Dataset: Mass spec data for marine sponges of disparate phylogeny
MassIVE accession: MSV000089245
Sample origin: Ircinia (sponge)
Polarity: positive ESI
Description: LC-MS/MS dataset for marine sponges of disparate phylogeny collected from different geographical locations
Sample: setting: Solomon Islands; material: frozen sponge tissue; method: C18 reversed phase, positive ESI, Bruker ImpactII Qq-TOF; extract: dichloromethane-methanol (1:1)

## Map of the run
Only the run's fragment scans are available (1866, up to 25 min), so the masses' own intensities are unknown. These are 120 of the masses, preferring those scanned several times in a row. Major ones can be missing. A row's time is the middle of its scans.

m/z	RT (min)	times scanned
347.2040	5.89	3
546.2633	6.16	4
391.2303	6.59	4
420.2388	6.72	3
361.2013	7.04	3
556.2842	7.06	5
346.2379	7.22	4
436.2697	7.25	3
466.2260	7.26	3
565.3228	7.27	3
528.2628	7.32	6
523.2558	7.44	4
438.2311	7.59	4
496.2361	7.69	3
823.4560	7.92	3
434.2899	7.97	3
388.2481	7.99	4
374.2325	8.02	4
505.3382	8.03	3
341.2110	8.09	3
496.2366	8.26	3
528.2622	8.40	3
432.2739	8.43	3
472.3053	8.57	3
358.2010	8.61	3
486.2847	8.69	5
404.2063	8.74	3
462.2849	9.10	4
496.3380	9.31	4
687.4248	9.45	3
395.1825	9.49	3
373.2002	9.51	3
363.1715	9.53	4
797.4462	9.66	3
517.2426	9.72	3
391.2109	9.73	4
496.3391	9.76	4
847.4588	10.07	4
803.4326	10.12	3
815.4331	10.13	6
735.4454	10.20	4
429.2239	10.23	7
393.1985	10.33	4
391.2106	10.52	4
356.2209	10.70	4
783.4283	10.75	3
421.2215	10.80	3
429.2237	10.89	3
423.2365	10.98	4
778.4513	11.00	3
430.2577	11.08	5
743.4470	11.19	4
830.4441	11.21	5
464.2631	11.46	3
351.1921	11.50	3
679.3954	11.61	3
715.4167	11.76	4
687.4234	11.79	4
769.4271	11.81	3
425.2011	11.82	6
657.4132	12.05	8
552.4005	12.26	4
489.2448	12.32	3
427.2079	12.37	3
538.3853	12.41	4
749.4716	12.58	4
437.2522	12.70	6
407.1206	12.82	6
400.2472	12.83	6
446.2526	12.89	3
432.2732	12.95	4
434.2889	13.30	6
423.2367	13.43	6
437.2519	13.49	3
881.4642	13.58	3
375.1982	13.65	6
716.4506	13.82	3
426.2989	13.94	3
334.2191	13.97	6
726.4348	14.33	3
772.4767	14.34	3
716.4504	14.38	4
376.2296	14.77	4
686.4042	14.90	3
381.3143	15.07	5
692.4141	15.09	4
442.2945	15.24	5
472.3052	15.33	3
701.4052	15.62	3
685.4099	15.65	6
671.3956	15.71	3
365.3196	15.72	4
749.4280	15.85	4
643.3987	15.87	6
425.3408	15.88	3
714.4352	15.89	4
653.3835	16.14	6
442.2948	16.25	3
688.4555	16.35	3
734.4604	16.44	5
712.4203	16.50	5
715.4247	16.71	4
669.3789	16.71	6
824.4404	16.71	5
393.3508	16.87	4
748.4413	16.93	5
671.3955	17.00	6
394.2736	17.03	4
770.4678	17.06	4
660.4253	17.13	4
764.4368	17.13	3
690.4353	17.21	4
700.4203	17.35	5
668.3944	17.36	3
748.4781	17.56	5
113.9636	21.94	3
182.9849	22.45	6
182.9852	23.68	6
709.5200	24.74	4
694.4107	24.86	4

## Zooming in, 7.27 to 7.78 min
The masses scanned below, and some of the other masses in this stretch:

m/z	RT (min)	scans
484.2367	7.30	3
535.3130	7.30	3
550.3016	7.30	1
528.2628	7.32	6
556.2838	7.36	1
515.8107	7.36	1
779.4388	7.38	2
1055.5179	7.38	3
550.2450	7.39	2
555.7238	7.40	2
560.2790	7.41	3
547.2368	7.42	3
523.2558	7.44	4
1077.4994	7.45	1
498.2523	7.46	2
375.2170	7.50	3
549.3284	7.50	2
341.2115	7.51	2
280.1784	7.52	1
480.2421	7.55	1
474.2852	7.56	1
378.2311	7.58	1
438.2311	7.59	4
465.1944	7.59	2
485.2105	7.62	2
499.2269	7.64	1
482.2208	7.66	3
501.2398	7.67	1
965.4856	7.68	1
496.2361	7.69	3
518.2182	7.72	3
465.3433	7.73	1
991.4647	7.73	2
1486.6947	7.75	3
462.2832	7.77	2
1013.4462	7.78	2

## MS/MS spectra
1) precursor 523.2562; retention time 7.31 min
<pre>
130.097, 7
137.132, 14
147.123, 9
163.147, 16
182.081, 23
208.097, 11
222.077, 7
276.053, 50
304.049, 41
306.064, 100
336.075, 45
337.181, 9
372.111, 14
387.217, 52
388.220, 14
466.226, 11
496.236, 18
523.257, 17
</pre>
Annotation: Fragments with one fitting formula: 163.147 C12H19+, 147.123 C5H15N4O+.

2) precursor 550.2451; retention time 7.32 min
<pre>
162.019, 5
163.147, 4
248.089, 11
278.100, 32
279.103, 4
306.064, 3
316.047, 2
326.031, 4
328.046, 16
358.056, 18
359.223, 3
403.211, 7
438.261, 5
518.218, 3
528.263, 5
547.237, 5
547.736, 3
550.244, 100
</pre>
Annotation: Fragments with one fitting formula: 163.147 C12H19+.

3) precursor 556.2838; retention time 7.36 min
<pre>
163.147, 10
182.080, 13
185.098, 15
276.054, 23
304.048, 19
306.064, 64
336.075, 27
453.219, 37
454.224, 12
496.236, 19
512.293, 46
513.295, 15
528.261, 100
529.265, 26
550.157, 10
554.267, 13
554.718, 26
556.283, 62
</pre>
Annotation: Mass differences fit CO2 to 512.293. Fragments with one fitting formula: 163.147 C12H19+.

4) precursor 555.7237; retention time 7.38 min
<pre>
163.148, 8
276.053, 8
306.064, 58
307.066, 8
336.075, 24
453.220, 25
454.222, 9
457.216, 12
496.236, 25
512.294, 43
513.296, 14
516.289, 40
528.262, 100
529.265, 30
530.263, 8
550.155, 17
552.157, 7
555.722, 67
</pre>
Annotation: Fragments with one fitting formula: 163.148 C12H19+.

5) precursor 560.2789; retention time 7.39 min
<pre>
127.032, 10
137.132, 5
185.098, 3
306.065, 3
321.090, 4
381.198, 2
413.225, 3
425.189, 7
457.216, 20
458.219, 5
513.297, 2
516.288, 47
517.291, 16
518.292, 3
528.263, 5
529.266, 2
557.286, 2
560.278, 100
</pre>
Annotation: Mass differences fit CO2 to 516.288.

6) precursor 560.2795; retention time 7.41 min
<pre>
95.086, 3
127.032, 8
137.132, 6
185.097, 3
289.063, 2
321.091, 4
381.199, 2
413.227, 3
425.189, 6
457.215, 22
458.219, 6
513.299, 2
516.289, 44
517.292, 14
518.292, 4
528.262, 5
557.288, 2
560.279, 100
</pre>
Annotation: Mass differences fit CO2 to 516.289. Fragments with one fitting formula: 95.086 C7H11+.

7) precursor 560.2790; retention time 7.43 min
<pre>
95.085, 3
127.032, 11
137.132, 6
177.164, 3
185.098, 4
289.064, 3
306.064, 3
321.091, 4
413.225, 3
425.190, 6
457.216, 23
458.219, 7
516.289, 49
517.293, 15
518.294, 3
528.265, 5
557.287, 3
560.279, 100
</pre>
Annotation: Mass differences fit CO2 to 516.289. Fragments with one fitting formula: 95.085 C7H11+.

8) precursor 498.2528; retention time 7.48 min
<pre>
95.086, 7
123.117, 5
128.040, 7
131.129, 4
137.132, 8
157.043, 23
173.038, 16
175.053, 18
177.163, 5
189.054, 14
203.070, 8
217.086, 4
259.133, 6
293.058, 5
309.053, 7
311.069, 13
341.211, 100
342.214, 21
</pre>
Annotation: Fragments with one fitting formula: 95.086 C7H11+.

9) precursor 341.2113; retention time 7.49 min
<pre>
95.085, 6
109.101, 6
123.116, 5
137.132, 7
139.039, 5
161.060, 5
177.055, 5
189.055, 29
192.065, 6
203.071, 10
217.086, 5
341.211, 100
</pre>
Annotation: Composition C22H29O3+; not identified further.
Annotated peaks: 341.211: C22H29O3+ (precursor); 217.086: C13H13O3+ loss of C9H16; 203.071: C12H11O3+ loss of C10H18; 189.055: C11H9O3+ loss of C11H20; 177.055: C10H9O3+ loss of C12H20; 161.060: C10H9O2+ loss of C12H20O; 139.039: C7H7O3+; 123.116: C9H15+; 109.101: C8H13+; 95.085: C7H11+

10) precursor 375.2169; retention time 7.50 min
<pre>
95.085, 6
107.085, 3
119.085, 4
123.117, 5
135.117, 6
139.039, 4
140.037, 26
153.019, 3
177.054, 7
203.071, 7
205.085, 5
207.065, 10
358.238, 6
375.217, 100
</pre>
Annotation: Fragments with one fitting formula: 135.117 C10H15+, 123.117 C9H15+, 119.085 C9H11+, 107.085 C8H11+, 95.085 C7H11+.

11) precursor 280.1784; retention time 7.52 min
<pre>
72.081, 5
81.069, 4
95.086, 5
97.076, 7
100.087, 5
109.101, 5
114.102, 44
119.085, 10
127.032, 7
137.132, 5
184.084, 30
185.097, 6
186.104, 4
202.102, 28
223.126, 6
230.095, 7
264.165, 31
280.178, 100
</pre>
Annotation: Fragments with one fitting formula: 119.085 C9H11+, 109.101 C8H13+, 97.076 C5H9N2+, 95.086 C7H11+, 81.069 C6H9+, 72.081 C4H10N+.

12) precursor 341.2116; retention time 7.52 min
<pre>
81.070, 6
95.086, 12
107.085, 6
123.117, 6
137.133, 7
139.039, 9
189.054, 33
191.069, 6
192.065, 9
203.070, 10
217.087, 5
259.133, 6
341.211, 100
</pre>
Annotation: Likely formula C22H28O3 ([M+H]+, ion C22H29O3+).
Ranked candidates for C22H28O3 [M+H]+: 0.21 Piperochromenoic acid, CC(C)=CCCC(C)=CCCC1(C)C=Cc2cc(C(=O)O)ccc2O1; 0.06 CC1CCC2C(C)(C)CCCC2(C)c2c1oc1cc3c(cc21)OCO3; 0.05 CC12CCC3C(C)(C)CCCC3(C)C1=Cc1cc3c(cc1O2)OCO3; 0.05 CC(C)=CCCC(C)=CCCC1(C)C=Cc2c(O)ccc(C=O)c2O1; 0.63 none of these
Annotated peaks: 341.211: C22H29O3+ (precursor); 259.133: C16H19O3+ loss of C6H10; 217.087: C13H13O3+ loss of C9H16; 203.070: C12H11O3+ loss of C10H18; 191.069: C11H11O3+ loss of C11H18; 189.054: C11H9O3+ loss of C11H20; 139.039: C7H7O3+; 123.117: C9H15+; 107.085: C8H11+; 95.086: C7H11+; 81.070: C6H9+

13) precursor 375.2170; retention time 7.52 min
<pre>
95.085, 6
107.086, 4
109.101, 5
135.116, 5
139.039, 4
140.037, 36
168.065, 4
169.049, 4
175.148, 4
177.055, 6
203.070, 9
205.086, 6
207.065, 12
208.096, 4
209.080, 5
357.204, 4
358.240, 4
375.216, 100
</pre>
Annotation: Mass differences fit H2O to 357.204. Fragments with one fitting formula: 135.116 C10H15+, 109.101 C8H13+, 107.086 C8H11+, 95.085 C7H11+.

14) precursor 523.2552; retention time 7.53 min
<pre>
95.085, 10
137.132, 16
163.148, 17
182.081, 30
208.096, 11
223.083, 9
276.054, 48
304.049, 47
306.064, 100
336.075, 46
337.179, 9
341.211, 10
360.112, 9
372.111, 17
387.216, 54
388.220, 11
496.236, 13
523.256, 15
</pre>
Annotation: Fragments with one fitting formula: 163.148 C12H19+, 95.085 C7H11+.

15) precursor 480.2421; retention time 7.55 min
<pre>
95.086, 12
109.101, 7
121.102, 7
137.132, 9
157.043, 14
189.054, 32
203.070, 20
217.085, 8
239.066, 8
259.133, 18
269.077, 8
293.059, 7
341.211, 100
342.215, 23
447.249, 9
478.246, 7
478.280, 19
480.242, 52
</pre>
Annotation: Fragments with one fitting formula: 121.102 C9H13+, 109.101 C8H13+, 95.086 C7H11+.

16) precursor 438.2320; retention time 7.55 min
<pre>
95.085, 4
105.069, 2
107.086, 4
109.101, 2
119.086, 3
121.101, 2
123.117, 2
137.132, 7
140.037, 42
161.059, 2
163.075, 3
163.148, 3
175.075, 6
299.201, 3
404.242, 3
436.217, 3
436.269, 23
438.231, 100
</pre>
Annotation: Likely formula C23H35NO5S ([M+H]+, ion C23H36NO5S+).
Annotated peaks: 438.231: C23H36NO5S+ (precursor); 404.242: C23H34NO5+ loss of H2S; 175.075: C11H11O2+; 163.148: C12H19+; 163.075: C10H11O2+; 161.059: C10H9O2+; 140.037: C3H10NO3S+; 123.117: C9H15+; 121.101: C9H13+; 119.086: C9H11+; 109.101: C8H13+; 107.086: C8H11+; 105.069: C8H9+; 95.085: C7H11+

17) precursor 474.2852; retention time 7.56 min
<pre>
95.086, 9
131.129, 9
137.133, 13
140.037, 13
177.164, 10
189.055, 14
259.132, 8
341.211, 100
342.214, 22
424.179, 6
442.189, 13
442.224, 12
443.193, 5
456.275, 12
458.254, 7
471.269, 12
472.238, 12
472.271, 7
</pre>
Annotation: Tentative composition C27H40NO6+.
Annotated peaks: 458.254: C26H36NO6+ loss of CH4; 456.275: C27H38NO5+ loss of H2O; 341.211: C22H29O3+ loss of C5H11NO3; 259.132: C16H19O3+; 189.055: C11H9O3+; 95.086: C7H11+

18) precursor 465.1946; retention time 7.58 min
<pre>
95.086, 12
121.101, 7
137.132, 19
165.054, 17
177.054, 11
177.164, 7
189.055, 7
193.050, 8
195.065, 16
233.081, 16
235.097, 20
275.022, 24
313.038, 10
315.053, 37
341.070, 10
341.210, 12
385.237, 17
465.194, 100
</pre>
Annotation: Mass differences fit SO3 to 385.237. Fragments with one fitting formula: 121.101 C9H13+, 95.086 C7H11+. Formula candidates: C24H33O7S+ 0.25.

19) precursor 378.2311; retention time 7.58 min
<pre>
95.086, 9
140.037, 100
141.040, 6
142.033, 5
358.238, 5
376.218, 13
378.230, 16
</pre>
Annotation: Tentative composition C18H36NO5S+.
Annotated peaks: 378.230: C18H36NO5S+ (precursor); 142.033: C6H8NOS+; 140.037: C3H10NO3S+; 95.086: C7H11+

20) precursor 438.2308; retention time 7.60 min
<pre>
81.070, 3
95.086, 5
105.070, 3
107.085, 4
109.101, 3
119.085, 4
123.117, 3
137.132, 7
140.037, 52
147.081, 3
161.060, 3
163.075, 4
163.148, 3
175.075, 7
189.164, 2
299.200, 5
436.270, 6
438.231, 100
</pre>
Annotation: Likely formula C23H35NO5S ([M+H]+, ion C23H36NO5S+).
Annotated peaks: 438.231: C23H36NO5S+ (precursor); 299.200: C20H27O2+ loss of C3H9NO3S; 189.164: C14H21+; 175.075: C11H11O2+; 163.148: C12H19+; 163.075: C10H11O2+; 161.060: C10H9O2+; 147.081: C10H11O+; 140.037: C3H10NO3S+; 123.117: C9H15+; 119.085: C9H11+; 109.101: C8H13+; 107.085: C8H11+; 105.070: C8H9+; 95.086: C7H11+; 81.070: C6H9+

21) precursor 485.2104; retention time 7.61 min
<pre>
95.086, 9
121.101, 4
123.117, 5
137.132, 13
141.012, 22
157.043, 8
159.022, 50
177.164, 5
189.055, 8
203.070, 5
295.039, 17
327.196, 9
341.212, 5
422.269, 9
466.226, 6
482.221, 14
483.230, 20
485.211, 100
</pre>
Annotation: Fragments with one fitting formula: 123.117 C9H15+, 121.101 C9H13+, 95.086 C7H11+.

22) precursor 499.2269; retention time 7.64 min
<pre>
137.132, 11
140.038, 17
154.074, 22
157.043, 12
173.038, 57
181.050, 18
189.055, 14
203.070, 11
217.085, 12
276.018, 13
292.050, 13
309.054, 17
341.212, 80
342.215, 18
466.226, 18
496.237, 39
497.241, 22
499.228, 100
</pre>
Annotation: No confident match or formula.

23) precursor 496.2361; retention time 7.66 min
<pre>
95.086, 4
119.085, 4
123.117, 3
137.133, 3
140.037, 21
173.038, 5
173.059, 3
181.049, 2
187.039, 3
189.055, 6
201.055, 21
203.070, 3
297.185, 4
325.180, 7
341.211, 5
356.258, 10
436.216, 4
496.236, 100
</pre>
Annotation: Likely formula C25H37NO7S ([M+H]+, ion C25H38NO7S+). Another ion of the same compound would help confirm this.
Annotated peaks: 496.236: C25H38NO7S+ (precursor); 436.216: C23H34NO5S+ loss of C2H4O2; 297.185: C20H25O2+ loss of C5H13NO5S; 203.070: C12H11O3+; 201.055: C12H9O3+; 189.055: C11H9O3+; 187.039: C11H7O3+; 181.049: C9H9O4+; 173.059: C11H9O2+; 140.037: C3H10NO3S+; 123.117: C9H15+; 119.085: C9H11+; 95.086: C7H11+

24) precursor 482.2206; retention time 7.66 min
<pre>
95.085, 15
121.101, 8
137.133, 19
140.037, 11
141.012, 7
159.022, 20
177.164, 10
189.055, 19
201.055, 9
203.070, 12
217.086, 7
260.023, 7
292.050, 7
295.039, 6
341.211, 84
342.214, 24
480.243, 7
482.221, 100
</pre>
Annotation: Fragments with one fitting formula: 121.101 C9H13+, 95.085 C7H11+.

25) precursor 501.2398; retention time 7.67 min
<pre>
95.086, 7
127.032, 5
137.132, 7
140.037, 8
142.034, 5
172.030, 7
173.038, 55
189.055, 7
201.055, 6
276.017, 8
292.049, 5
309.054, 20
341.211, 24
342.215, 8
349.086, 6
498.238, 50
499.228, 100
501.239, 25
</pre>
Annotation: Fragments with one fitting formula: 95.086 C7H11+.

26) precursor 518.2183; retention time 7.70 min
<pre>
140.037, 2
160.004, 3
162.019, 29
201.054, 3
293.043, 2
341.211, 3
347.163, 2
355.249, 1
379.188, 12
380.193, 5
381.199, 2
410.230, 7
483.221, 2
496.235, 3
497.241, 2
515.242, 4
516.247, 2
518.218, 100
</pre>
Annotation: Comes out with scan 23, and together they fit one molecule, C25H37NO7S, as [M+H]+ there and [M+Na]+ here. That would make the ion C25H37NNaO7S+.
Annotated peaks: 518.218: C25H37NNaO7S+ (precursor); 355.249: C20H35O5+ loss of C5H2NNaO2S; 293.043: C12H14NaO5S+; 160.004: C3H7NNaO3S+; 140.037: C3H10NO3S+

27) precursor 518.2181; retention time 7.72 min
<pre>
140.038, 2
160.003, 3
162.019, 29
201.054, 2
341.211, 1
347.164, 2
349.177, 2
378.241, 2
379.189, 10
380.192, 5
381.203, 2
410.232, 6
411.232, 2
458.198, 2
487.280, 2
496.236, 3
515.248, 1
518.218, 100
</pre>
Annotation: Appears at about the same time as scan 23, and together they fit one molecule, C25H37NO7S, as [M+H]+ there and [M+Na]+ here. That would make the ion C25H37NNaO7S+.
Annotated peaks: 518.218: C25H37NNaO7S+ (precursor); 140.038: C3H10NO3S+

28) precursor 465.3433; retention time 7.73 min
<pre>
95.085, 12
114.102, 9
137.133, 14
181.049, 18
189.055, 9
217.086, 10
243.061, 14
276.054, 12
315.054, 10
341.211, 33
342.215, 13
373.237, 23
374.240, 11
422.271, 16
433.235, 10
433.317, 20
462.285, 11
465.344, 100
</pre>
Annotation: Mass differences fit CH4O to 433.317. Fragments with one fitting formula: 95.085 C7H11+.

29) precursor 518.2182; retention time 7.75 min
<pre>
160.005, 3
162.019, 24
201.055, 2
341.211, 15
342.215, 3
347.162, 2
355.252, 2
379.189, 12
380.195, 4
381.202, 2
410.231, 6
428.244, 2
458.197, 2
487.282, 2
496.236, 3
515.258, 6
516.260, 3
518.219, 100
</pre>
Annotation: Comes out with scan 23, and the two masses fit one molecule, C25H37NO7S, as [M+H]+ there and [M+Na]+ here. So this ion is probably C25H37NNaO7S+.
Annotated peaks: 518.219: C25H37NNaO7S+ (precursor); 458.197: C23H33NNaO5S+ loss of C2H4O2; 428.244: C25H34NO5+; 381.202: C22H30NaO4+ loss of C3H7NO3S

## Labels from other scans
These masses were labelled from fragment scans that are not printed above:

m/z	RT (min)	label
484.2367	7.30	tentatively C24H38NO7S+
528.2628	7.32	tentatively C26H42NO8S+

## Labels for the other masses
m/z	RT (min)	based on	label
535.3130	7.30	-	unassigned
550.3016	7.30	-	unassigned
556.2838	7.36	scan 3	unassigned
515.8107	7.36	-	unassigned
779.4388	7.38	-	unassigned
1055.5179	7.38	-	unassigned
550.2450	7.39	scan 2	unassigned
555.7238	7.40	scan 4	unassigned
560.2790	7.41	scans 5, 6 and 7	unassigned
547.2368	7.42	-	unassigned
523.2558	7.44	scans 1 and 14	unassigned
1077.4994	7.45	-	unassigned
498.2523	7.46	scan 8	unassigned
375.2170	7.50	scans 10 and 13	unassigned
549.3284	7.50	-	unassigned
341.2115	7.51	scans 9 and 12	probably C22H28O3 [M+H]+
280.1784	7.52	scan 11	unassigned
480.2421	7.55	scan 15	unassigned
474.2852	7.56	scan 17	tentatively C27H40NO6+
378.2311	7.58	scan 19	tentatively C18H36NO5S+
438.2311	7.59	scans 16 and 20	probably C23H35NO5S [M+H]+
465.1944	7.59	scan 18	unassigned
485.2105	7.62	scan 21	unassigned
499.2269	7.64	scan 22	unassigned
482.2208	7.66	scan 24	unassigned
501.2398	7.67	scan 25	unassigned
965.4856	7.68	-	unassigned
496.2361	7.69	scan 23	probably C25H37NO7S [M+H]+
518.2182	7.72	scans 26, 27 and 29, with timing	probably [M+Na]+ of the molecule that gives 496.2361 (C25H37NO7S)
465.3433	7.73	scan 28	unassigned
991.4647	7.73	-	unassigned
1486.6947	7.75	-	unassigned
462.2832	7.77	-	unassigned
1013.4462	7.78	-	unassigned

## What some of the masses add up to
- At 7.69 min, 2 masses probably come from one molecule, C25H37NO7S: 496.2361 [M+H]+ and 518.2182 [M+Na]+.